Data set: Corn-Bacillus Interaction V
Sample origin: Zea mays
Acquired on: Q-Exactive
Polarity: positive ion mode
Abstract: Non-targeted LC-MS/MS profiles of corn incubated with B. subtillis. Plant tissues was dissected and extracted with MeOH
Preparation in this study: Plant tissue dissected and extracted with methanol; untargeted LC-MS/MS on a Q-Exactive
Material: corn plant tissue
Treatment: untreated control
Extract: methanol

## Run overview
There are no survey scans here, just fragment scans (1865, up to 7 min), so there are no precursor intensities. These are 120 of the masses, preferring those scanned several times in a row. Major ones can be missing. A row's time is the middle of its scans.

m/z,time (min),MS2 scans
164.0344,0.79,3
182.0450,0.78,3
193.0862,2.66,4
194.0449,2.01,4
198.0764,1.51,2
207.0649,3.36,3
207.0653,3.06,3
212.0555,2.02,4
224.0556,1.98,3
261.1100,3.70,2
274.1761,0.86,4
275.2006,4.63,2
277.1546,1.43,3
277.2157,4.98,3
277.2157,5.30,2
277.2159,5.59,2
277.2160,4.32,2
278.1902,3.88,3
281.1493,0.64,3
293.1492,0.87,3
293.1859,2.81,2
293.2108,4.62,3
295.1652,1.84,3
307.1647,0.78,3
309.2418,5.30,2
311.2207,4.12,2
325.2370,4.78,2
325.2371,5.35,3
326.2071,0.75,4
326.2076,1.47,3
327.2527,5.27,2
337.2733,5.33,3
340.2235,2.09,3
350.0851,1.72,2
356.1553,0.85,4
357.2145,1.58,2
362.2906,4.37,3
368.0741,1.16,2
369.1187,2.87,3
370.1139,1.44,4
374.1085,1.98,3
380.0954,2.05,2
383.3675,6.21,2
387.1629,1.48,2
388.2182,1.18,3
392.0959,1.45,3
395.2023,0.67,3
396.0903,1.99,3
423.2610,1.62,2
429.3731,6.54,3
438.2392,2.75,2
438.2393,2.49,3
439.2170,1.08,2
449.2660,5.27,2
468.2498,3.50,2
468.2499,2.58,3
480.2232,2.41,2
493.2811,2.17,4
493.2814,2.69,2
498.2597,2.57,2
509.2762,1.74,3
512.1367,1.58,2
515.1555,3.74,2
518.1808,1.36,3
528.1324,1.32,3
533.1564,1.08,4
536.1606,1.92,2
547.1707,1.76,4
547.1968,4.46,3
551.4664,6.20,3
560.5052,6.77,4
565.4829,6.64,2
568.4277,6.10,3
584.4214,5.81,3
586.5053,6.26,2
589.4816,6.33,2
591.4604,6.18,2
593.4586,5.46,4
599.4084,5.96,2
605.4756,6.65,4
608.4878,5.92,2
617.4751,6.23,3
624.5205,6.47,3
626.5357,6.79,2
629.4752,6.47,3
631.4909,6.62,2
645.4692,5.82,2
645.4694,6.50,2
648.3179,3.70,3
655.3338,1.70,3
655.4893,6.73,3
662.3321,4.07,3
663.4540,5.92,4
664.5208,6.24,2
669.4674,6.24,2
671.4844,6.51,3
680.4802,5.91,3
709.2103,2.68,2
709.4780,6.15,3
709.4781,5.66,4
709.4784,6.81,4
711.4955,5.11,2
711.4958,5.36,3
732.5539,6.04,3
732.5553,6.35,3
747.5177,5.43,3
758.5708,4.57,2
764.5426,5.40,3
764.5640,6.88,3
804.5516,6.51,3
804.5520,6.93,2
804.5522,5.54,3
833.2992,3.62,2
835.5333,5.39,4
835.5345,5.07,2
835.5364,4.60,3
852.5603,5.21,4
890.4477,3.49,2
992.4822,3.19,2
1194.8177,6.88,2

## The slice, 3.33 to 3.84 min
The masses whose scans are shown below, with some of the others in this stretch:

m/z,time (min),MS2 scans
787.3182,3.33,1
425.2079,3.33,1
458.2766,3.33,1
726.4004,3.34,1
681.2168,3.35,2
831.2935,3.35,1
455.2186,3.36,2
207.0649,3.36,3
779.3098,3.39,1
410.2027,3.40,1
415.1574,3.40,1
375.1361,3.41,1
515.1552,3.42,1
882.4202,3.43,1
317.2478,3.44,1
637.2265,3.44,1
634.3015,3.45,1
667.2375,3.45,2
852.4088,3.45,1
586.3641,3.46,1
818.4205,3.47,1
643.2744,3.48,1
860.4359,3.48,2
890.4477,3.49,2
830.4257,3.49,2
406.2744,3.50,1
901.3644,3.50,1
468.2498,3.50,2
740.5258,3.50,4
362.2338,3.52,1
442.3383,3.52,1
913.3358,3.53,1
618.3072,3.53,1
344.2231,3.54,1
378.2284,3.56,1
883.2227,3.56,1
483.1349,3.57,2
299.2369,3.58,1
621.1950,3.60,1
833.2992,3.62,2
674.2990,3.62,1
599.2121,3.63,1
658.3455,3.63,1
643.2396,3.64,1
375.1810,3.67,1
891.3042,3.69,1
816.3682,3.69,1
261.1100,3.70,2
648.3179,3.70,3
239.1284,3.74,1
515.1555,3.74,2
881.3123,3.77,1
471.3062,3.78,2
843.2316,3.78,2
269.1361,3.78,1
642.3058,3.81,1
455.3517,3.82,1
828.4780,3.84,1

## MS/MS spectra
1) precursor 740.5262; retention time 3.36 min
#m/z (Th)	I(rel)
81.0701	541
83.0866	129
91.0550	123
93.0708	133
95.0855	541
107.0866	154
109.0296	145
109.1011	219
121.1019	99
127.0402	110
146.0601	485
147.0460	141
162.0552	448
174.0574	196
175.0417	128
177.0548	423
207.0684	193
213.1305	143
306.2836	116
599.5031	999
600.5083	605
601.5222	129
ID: [M+H]+ of PE 36:4, C41H74NO8P (rule-based lipid annotation).
Annotated peaks:
- 601.5222 = C39H69O4+
- 599.5031 = C39H67O4+
- 207.0684 = C14H9NO+•
- 177.0548 = C10H9O3+
- 162.0552 = C9H8NO2+
- 146.0601 = C9H8NO+
- 121.1019 = C9H13+
- 109.1011 = C8H13+
- 95.0855 = C7H11+
- 93.0708 = C7H9+
- 91.0550 = C7H7+
- 81.0701 = C6H9+

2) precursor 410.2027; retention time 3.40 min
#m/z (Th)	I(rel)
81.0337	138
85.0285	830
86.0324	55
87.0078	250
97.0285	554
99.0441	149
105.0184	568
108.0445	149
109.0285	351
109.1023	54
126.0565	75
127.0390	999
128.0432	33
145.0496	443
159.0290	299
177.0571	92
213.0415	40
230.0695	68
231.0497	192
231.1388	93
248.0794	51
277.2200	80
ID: C17H32NO10+; most likely C17H28O10 as [M+NH4]+. No structure assigned.
Ranked candidates for C17H28O10 [M+NH4]+:
- CCCCCCCC(=O)OC1OC(COC(=O)CC(=O)O)C(O)C(O)C1O (in silico): 0.19
- something else: 0.81
Annotated peaks:
- 231.1388 = C15H19O2+
- 159.0290 = C6H7O5+
- 145.0496 = C6H9O4+
- 127.0390 = C6H7O3+
- 109.0285 = C6H5O2+
- 105.0184 = C3H5O4+
- 99.0441 = C5H7O2+
- 97.0285 = C5H5O2+
- 87.0078 = C3H3O3+
- 85.0285 = C4H5O2+
- 81.0337 = C5H5O+

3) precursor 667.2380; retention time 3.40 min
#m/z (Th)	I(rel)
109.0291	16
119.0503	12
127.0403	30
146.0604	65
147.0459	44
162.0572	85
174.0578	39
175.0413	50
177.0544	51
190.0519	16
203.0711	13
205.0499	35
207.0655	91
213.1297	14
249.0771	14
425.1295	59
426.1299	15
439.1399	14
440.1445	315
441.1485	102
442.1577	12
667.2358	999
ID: [M+Na]+ of C33H40O13; a weak lead is COc1cc(C(O)C(CO)Oc2c(OC)cc(C3OCC4C(c5cc(OC)c(O)c(OC)c5)OCC34)cc2OC)cc(OC)c1O or something close to it. Class: Furanoid lignans.
Ranked candidates for C33H40O13 [M+Na]+:
- COc1cc(C(O)C(CO)Oc2c(OC)cc(C3OCC4C(c5cc(OC)c(O)c(OC)c5)OCC34)cc2OC)cc(OC)c1O: 0.11
- COc1cc(C2OCC3C(c4cc(OC)c(OC(CO)C(O)c5ccc(OC)c(O)c5OC)c(OC)c4)OCC23)cc(OC)c1O: 0.03
- something else: 0.86
Annotated peaks:
- 667.2358 = C33H40NaO13+ precursor
- 440.1445 = C22H25NaO8+•
- 439.1399 = C24H23O8+
- 425.1295 = C16H25O13+
- 249.0771 = C13H13O5+
- 207.0655 = C11H11O4+
- 205.0499 = C11H9O4+
- 203.0711 = C12H11O3+
- 177.0544 = C10H9O3+
- 109.0291 = C6H5O2+

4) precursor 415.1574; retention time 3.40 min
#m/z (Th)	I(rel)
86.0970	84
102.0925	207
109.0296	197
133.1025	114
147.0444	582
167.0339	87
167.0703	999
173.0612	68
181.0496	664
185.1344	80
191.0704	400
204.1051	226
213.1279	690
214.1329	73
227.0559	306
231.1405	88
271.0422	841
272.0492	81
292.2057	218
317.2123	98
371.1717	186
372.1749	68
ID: Comes out with scan 2, and together they fit one molecule, C17H28O10, as [M+NH4]+ there and [M+Na]+ here. Without that clue: By mass alone: 86.0970 C5H12N+.

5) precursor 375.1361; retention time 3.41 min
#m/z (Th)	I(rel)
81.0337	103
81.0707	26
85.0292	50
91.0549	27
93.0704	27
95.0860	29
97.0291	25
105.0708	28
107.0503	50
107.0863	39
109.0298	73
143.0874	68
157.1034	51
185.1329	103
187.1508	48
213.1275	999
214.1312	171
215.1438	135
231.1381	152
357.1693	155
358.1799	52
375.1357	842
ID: Ion formula probably C17H24N2NaO4S+. This ion alone may not settle the call.
Annotated peaks:
- 375.1357 = C17H24N2NaO4S+ precursor
- 231.1381 = C15H19O2+
- 215.1438 = C15H19O+
- 185.1329 = C14H17+
- 85.0292 = C4H5O2+
- 81.0337 = C5H5O+

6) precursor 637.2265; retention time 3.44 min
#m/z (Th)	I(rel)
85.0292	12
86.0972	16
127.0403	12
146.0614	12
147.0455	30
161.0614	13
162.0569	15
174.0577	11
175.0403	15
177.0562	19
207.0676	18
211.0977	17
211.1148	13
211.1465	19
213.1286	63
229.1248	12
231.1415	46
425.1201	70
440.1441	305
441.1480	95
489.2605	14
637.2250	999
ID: [M+Na]+ of C32H38O12; a weak lead is buddlenol C, COc1cc(C(O)C(CO)Oc2c(OC)cc(C3OCC4C(c5cc(OC)c(O)c(OC)c5)OCC34)cc2OC)ccc1O or something close to it. This scan alone may not settle the call.
Ranked candidates for C32H38O12 [M+Na]+:
- buddlenol C, COc1cc(C(O)C(CO)Oc2c(OC)cc(C3OCC4C(c5cc(OC)c(O)c(OC)c5)OCC34)cc2OC)ccc1O: 0.36
- COc1cc(C(O)C(OC)Oc2c(OC)cc(C3OCC4C(c5cc(OC)c(O)c(OC)c5)OCC34)cc2OC)ccc1O: 0.03
- COc1cc(C(O)C(CO)Oc2c(OC)cc(C3OC(c4cc(OC)c(O)c(OC)c4)C4COCC34)cc2OC)ccc1O: 0.03
- COc1cc(C2OCC3C(c4cc(OC)c(OC(CO)C(O)c5cccc(O)c5OC)c(OC)c4)OCC23)cc(OC)c1O: 0.03
- COc1ccc(C(O)C(CO)Oc2c(OC)cc(C3OCC4C(c5cc(OC)c(O)c(OC)c5)OCC34)cc2OC)cc1O: 0.03
- something else: 0.52
Annotated peaks:
- 637.2250 = C32H38NaO12+ precursor
- 440.1441 = C22H25NaO8+•
- 425.1201 = C21H22NaO8+

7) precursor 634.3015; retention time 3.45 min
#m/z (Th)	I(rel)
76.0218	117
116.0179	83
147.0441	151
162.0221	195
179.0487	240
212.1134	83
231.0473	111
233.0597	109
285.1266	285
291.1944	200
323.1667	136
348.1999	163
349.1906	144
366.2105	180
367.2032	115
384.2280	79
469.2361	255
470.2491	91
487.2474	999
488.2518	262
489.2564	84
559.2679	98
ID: C28H48N3O11S+; most likely C28H47N3O11S as [M+H]+. No structure assigned.
Ranked candidates for C28H47N3O11S [M+H]+:
- CCCCCC(O)C=CC1C(SCC(NC(=O)CCC(N)C(=O)O)C(=O)NCC(=O)O)CC(O)C1CC(O)CCC(=O)O (in silico): 0.15
- something else: 0.85
Annotated peaks:
- 559.2679 = C26H43N2O9S+ (loss of C2H5NO2)
- 487.2474 = C23H39N2O7S+
- 469.2361 = C23H37N2O6S+
- 366.2105 = C20H32NO3S+
- 348.1999 = C20H30NO2S+
- 323.1667 = C18H27O3S+
- 231.0473 = C13H11O2S+
- 212.1134 = C7H18NO6+
- 162.0221 = C5H8NO3S+
- 147.0441 = C9H7O2+
- 76.0218 = C2H6NS+

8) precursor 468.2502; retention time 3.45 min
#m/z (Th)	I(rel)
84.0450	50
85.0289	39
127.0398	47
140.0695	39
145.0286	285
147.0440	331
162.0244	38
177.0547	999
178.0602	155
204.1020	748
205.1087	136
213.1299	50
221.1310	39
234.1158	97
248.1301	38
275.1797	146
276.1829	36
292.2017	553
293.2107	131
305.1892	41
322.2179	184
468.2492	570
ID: The ion is C26H34N3O5+. Class: Cinnamic acids and derivatives.
Annotated peaks:
- 468.2492 = C26H34N3O5+ precursor
- 322.2179 = C22H28NO+
- 305.1892 = C22H25O+
- 293.2107 = C18H29O3+
- 292.2017 = C16H26N3O2+
- 275.1797 = C21H23+
- 204.1020 = C12H14NO2+
- 177.0547 = C10H9O3+
- 147.0440 = C9H7O2+
- 145.0286 = C9H5O2+
- 127.0398 = C6H7O3+
- 84.0450 = C4H6NO+

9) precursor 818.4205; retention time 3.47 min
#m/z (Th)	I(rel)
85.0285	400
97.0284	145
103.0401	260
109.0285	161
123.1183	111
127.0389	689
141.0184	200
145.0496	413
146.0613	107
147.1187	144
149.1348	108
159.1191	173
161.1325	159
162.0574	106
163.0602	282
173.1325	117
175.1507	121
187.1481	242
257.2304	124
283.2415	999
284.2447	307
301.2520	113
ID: By mass alone: 173.1325 C13H17+, 161.1325 C12H17+, 127.0389 C6H7O3+, 109.0285 C6H5O2+, 97.0284 C5H5O2+, 85.0285 C4H5O2+.

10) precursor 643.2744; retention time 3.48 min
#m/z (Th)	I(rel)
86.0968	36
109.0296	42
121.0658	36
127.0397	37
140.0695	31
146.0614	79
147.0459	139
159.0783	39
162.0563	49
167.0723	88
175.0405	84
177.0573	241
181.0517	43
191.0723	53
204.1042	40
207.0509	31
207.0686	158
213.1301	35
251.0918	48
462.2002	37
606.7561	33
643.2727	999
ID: By mass alone: 127.0397 C6H7O3+, 86.0968 C5H12N+.

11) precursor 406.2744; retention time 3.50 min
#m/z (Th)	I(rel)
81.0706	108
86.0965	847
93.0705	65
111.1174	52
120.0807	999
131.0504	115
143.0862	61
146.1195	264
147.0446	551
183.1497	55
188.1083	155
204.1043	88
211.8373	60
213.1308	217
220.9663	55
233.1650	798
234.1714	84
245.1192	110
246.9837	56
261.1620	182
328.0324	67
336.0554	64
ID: By mass alone: 143.0862 C11H11+, 120.0807 C8H10N+, 111.1174 C8H15+, 93.0705 C7H9+, 86.0965 C5H12N+, 81.0706 C6H9+.

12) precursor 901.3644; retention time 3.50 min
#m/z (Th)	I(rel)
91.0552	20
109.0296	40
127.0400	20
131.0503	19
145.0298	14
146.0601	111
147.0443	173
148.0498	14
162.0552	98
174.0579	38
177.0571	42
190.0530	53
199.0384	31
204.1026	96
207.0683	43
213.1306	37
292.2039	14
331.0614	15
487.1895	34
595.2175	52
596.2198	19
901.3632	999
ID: Ion formula probably C48H54N4NaO12+. This ion alone may not settle the call.
Annotated peaks:
- 901.3632 = C48H54N4NaO12+ precursor
- 292.2039 = C19H27NNa+
- 207.0683 = C14H9NO+•
- 204.1026 = C12H14NO2+
- 199.0384 = C12H7O3+
- 177.0571 = C13H7N+•
- 162.0552 = C9H8NO2+
- 147.0443 = C9H7O2+
- 146.0601 = C9H8NO+
- 127.0400 = C6H7O3+
- 91.0552 = C7H7+

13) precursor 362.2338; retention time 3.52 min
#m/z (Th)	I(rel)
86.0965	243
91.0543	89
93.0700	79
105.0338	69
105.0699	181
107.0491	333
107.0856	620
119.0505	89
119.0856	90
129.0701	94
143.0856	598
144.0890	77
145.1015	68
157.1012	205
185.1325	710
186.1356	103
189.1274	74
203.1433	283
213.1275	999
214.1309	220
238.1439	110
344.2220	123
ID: The ion is C21H32NO4+.
Annotated peaks:
- 344.2220 = C21H30NO3+ (loss of H2O)
- 238.1439 = C13H20NO3+
- 213.1275 = C15H17O+
- 203.1433 = C14H19O+
- 189.1274 = C13H17O+
- 185.1325 = C14H17+
- 157.1012 = C12H13+
- 145.1015 = C11H13+
- 143.0856 = C11H11+
- 129.0701 = C10H9+
- 119.0856 = C9H11+
- 107.0856 = C8H11+
- 107.0491 = C7H7O+
- 105.0699 = C8H9+
- 105.0338 = C7H5O+
- 93.0700 = C7H9+
- 91.0543 = C7H7+
- 86.0965 = C5H12N+

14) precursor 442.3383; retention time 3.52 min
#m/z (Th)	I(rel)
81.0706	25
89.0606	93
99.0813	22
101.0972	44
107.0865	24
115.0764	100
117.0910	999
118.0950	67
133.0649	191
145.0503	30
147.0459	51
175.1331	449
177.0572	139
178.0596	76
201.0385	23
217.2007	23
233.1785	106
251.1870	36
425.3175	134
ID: [M+NH4]+ of C21H44O8, probably PPG (7), CC(O)COC(C)COC(C)COC(C)COC(C)COC(C)COC(C)CO. Class: Organooxygen compounds.
Ranked candidates for C21H44O8 [M+NH4]+:
- PPG (7), CC(O)COC(C)COC(C)COC(C)COC(C)COC(C)COC(C)CO: 0.73
- CC(O)COCC(C)OCC(C)OCC(C)OCC(C)OCC(C)OCC(C)O: 0.04
- something else: 0.23
Annotated peaks:
- 233.1785 = C15H23NO+•
- 175.1331 = C9H19O3+
- 133.0649 = C9H9O+
- 117.0910 = C6H13O2+
- 89.0606 = C4H9O2+ (*COC(C)CO)

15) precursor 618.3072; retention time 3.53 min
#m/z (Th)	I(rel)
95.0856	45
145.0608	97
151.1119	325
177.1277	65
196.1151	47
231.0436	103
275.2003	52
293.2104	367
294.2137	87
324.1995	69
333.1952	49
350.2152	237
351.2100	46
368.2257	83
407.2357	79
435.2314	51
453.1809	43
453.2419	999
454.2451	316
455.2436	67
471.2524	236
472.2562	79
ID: Ion formula probably C28H48N3O10S+.
Ranked candidates for C28H47N3O10S [M+H]+:
- CCCCCC(O)C(C=CC(=O)CCCCCCCC(=O)O)SCC(NC(=O)CCC(N)C(=O)O)C(=O)NCC(=O)O (in silico): 0.13
- something else: 0.87
Annotated peaks:
- 471.2524 = C23H39N2O6S+
- 453.2419 = C23H37N2O5S+
- 453.1809 = C19H33O10S+
- 435.2314 = C23H35N2O4S+
- 407.2357 = C22H35N2O3S+
- 368.2257 = C20H34NO3S+
- 351.2100 = C19H31N2O2S+
- 350.2152 = C20H32NO2S+
- 333.1952 = C22H25N2O+
- 324.1995 = C18H30NO2S+
- 293.2104 = C18H29O3+
- 275.2003 = C18H27O2+
- 196.1151 = C11H18NS+
- 177.1277 = C12H17O+
- 151.1119 = C10H15O+
- 145.0608 = C5H9N2O3+
- 95.0856 = C7H11+

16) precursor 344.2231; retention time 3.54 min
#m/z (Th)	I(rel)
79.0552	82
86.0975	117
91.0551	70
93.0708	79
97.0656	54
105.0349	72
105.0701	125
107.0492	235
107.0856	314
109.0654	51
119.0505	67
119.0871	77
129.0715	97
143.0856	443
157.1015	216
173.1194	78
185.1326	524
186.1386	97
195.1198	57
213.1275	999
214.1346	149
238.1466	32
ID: The ion is C21H30NO3+.
Annotated peaks:
- 214.1346 = C15H18O+•
- 213.1275 = C15H17O+
- 185.1326 = C14H17+
- 157.1015 = C12H13+
- 143.0856 = C11H11+
- 109.0654 = C7H9O+
- 107.0856 = C8H11+
- 107.0492 = C7H7O+
- 105.0701 = C8H9+
- 97.0656 = C6H9O+
- 93.0708 = C7H9+
- 91.0551 = C7H7+
- 86.0975 = C5H12N+
- 79.0552 = C6H7+

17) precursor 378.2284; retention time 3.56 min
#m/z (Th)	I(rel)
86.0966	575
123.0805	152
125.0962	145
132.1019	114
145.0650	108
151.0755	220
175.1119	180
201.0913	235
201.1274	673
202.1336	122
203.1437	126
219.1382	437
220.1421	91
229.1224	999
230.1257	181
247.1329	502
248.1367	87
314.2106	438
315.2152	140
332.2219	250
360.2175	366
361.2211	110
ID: C21H32NO5+; most likely C21H31NO5 as [M+H]+. No structure assigned.
Annotated peaks:
- 360.2175 = C21H30NO4+ (loss of H2O)
- 332.2219 = C20H30NO3+ (loss of CH2O2)
- 314.2106 = C20H28NO2+ (loss of CH2O2 + H2O)
- 247.1329 = C15H19O3+
- 229.1224 = C15H17O2+
- 219.1382 = C14H19O2+
- 203.1437 = C14H19O+
- 201.1274 = C14H17O+
- 201.0913 = C13H13O2+
- 175.1119 = C12H15O+
- 151.0755 = C9H11O2+
- 145.0650 = C10H9O+
- 132.1019 = C6H14NO2+
- 125.0962 = C8H13O+
- 123.0805 = C8H11O+
- 86.0966 = C5H12N+

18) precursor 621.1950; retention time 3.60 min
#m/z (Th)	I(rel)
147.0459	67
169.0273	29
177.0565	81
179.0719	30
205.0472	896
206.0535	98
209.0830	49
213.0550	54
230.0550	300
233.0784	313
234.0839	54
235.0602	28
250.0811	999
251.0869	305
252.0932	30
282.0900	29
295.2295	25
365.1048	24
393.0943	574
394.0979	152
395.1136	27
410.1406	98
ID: C31H34NaO12+; most likely C31H34O12 as [M+Na]+. No structure assigned.
Ranked candidates for C31H34O12 [M+Na]+:
- COc1cc(C(O)C(CO)Oc2c(OC)cc(C3Oc4c(O)cc(C=CC=O)cc4C3CO)cc2OC)cc(OC)c1O (in silico): 0.12
- COc1cc(C(O)C(CO)Oc2c(OC)cc(C3Oc4c(OC)cc(C=CC(=O)O)cc4C3CO)cc2OC)ccc1O (in silico): 0.03
- something else: 0.85
Annotated peaks:
- 393.0943 = C20H18NaO7+
- 250.0811 = C11H15NaO5+•
- 233.0784 = C11H14NaO4+
- 230.0550 = C11H11NaO4+•
- 213.0550 = C13H9O3+
- 205.0472 = C9H10NaO4+

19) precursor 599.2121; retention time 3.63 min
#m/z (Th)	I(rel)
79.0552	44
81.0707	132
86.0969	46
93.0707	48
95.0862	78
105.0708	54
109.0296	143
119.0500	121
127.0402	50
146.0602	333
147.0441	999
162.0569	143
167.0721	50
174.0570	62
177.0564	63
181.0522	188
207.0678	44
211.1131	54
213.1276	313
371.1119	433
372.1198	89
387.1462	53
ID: Elutes with scan 18, and together they fit one molecule, C31H34O12, as [M+Na]+ there and [M+H]+ here. That would make the ion C31H35O12+.
Annotated peaks:
- 371.1119 = C20H19O7+
- 213.1276 = C15H17O+
- 147.0441 = C9H7O2+
- 119.0500 = C8H7O+
- 105.0708 = C8H9+
- 95.0862 = C7H11+
- 93.0707 = C7H9+
- 81.0707 = C6H9+
- 79.0552 = C6H7+

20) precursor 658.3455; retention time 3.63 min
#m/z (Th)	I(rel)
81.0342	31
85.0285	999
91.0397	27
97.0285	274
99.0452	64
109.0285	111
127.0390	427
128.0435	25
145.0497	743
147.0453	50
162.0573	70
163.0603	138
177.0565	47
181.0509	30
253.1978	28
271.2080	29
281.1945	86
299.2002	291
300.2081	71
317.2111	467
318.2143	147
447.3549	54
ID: C32H52NO13+; most likely C32H48O13 as [M+NH4]+. No structure assigned.
Annotated peaks:
- 317.2111 = C20H29O3+
- 299.2002 = C20H27O2+
- 163.0603 = C6H11O5+
- 145.0497 = C6H9O4+
- 127.0390 = C6H7O3+
- 109.0285 = C6H5O2+
- 97.0285 = C5H5O2+
- 85.0285 = C4H5O2+

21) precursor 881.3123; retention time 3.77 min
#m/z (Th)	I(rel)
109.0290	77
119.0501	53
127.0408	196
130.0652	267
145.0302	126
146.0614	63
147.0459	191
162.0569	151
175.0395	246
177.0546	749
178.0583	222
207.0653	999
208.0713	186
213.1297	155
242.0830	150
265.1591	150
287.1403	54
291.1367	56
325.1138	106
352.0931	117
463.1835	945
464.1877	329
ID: By mass alone: 130.0652 C9H8N+, 109.0290 C6H5O2+.

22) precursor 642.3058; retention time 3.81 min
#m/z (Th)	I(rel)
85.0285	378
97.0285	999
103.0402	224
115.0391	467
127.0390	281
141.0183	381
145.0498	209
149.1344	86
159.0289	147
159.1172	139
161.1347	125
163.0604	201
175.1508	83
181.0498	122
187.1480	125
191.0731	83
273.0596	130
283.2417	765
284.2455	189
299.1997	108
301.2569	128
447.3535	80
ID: By mass alone: 159.1172 C12H15+, 127.0390 C6H7O3+, 115.0391 C5H7O3+, 97.0285 C5H5O2+, 85.0285 C4H5O2+. Candidate ion formulas, none certain: C30H48N3O10S+ 0.12.

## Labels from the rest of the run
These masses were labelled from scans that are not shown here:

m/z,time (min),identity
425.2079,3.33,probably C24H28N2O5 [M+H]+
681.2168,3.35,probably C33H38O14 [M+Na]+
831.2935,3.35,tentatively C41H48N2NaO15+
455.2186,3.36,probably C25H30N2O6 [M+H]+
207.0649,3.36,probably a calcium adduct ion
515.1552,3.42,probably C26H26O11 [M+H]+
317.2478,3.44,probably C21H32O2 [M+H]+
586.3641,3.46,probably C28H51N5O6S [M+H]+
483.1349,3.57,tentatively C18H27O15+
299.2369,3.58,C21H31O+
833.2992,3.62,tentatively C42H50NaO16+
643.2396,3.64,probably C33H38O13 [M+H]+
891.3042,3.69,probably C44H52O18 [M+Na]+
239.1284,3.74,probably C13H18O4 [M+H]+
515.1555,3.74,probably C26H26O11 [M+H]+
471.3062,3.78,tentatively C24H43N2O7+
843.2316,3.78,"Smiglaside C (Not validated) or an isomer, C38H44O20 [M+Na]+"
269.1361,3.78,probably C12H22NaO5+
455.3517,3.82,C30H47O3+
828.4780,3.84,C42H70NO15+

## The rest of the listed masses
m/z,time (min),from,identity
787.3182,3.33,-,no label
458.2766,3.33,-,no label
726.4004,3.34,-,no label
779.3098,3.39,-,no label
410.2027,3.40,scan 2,probably C17H28O10 [M+NH4]+
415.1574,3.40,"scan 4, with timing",probably [M+Na]+ of the molecule that gives 410.2027 (C17H28O10)
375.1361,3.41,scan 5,tentatively C17H24N2NaO4S+
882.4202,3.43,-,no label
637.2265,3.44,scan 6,"tentatively buddlenol C or an isomer, C32H38O12 [M+Na]+"
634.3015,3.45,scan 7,probably C28H47N3O11S [M+H]+
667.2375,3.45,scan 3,"tentatively COc1cc(C(O)C(CO)Oc2c(OC)cc(C3OCC4C(c5cc(OC)c(O)c(OC)c5)OCC34)cc2OC)cc(OC)c1O or an isomer, C33H40O13 [M+Na]+"
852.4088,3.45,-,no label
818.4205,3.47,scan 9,no label
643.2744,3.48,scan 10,no label
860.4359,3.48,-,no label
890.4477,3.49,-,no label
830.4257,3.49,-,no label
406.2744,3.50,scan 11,no label
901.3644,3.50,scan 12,tentatively C48H54N4NaO12+
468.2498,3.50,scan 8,C26H34N3O5+
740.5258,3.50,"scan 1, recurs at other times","PE 36:4, C41H74NO8P [M+H]+ (perhaps background, or a peak's tail)"
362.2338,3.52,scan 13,C21H32NO4+
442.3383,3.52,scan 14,"likely PPG (7), C21H44O8 [M+NH4]+, usually a lab contaminant"
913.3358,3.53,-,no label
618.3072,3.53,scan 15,tentatively C28H48N3O10S+
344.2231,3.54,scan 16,C21H30NO3+
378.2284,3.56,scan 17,probably C21H31NO5 [M+H]+
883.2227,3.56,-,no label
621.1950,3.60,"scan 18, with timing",probably [M+Na]+ of the molecule that gives 599.2121 (C31H34O12)
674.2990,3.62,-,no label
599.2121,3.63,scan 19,probably C31H34O12 [M+H]+
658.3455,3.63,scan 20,probably C32H48O13 [M+NH4]+
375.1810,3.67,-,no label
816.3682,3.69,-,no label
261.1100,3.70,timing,probably [M+Na]+ of the molecule that gives 239.1284 (C13H18O4)
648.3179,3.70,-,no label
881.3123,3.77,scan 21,no label
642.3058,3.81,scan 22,no label

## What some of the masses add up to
- At 3.40 min, 2 masses probably come from one molecule, C17H28O10: 410.2027 [M+NH4]+ and 415.1574 [M+Na]+.
- At 3.63 min, 2 masses probably come from one molecule, C31H34O12: 599.2121 [M+H]+ and 621.1950 [M+Na]+.
- At 3.74 min, 2 masses probably come from one molecule, C13H18O4: 239.1284 [M+H]+ and 261.1100 [M+Na]+.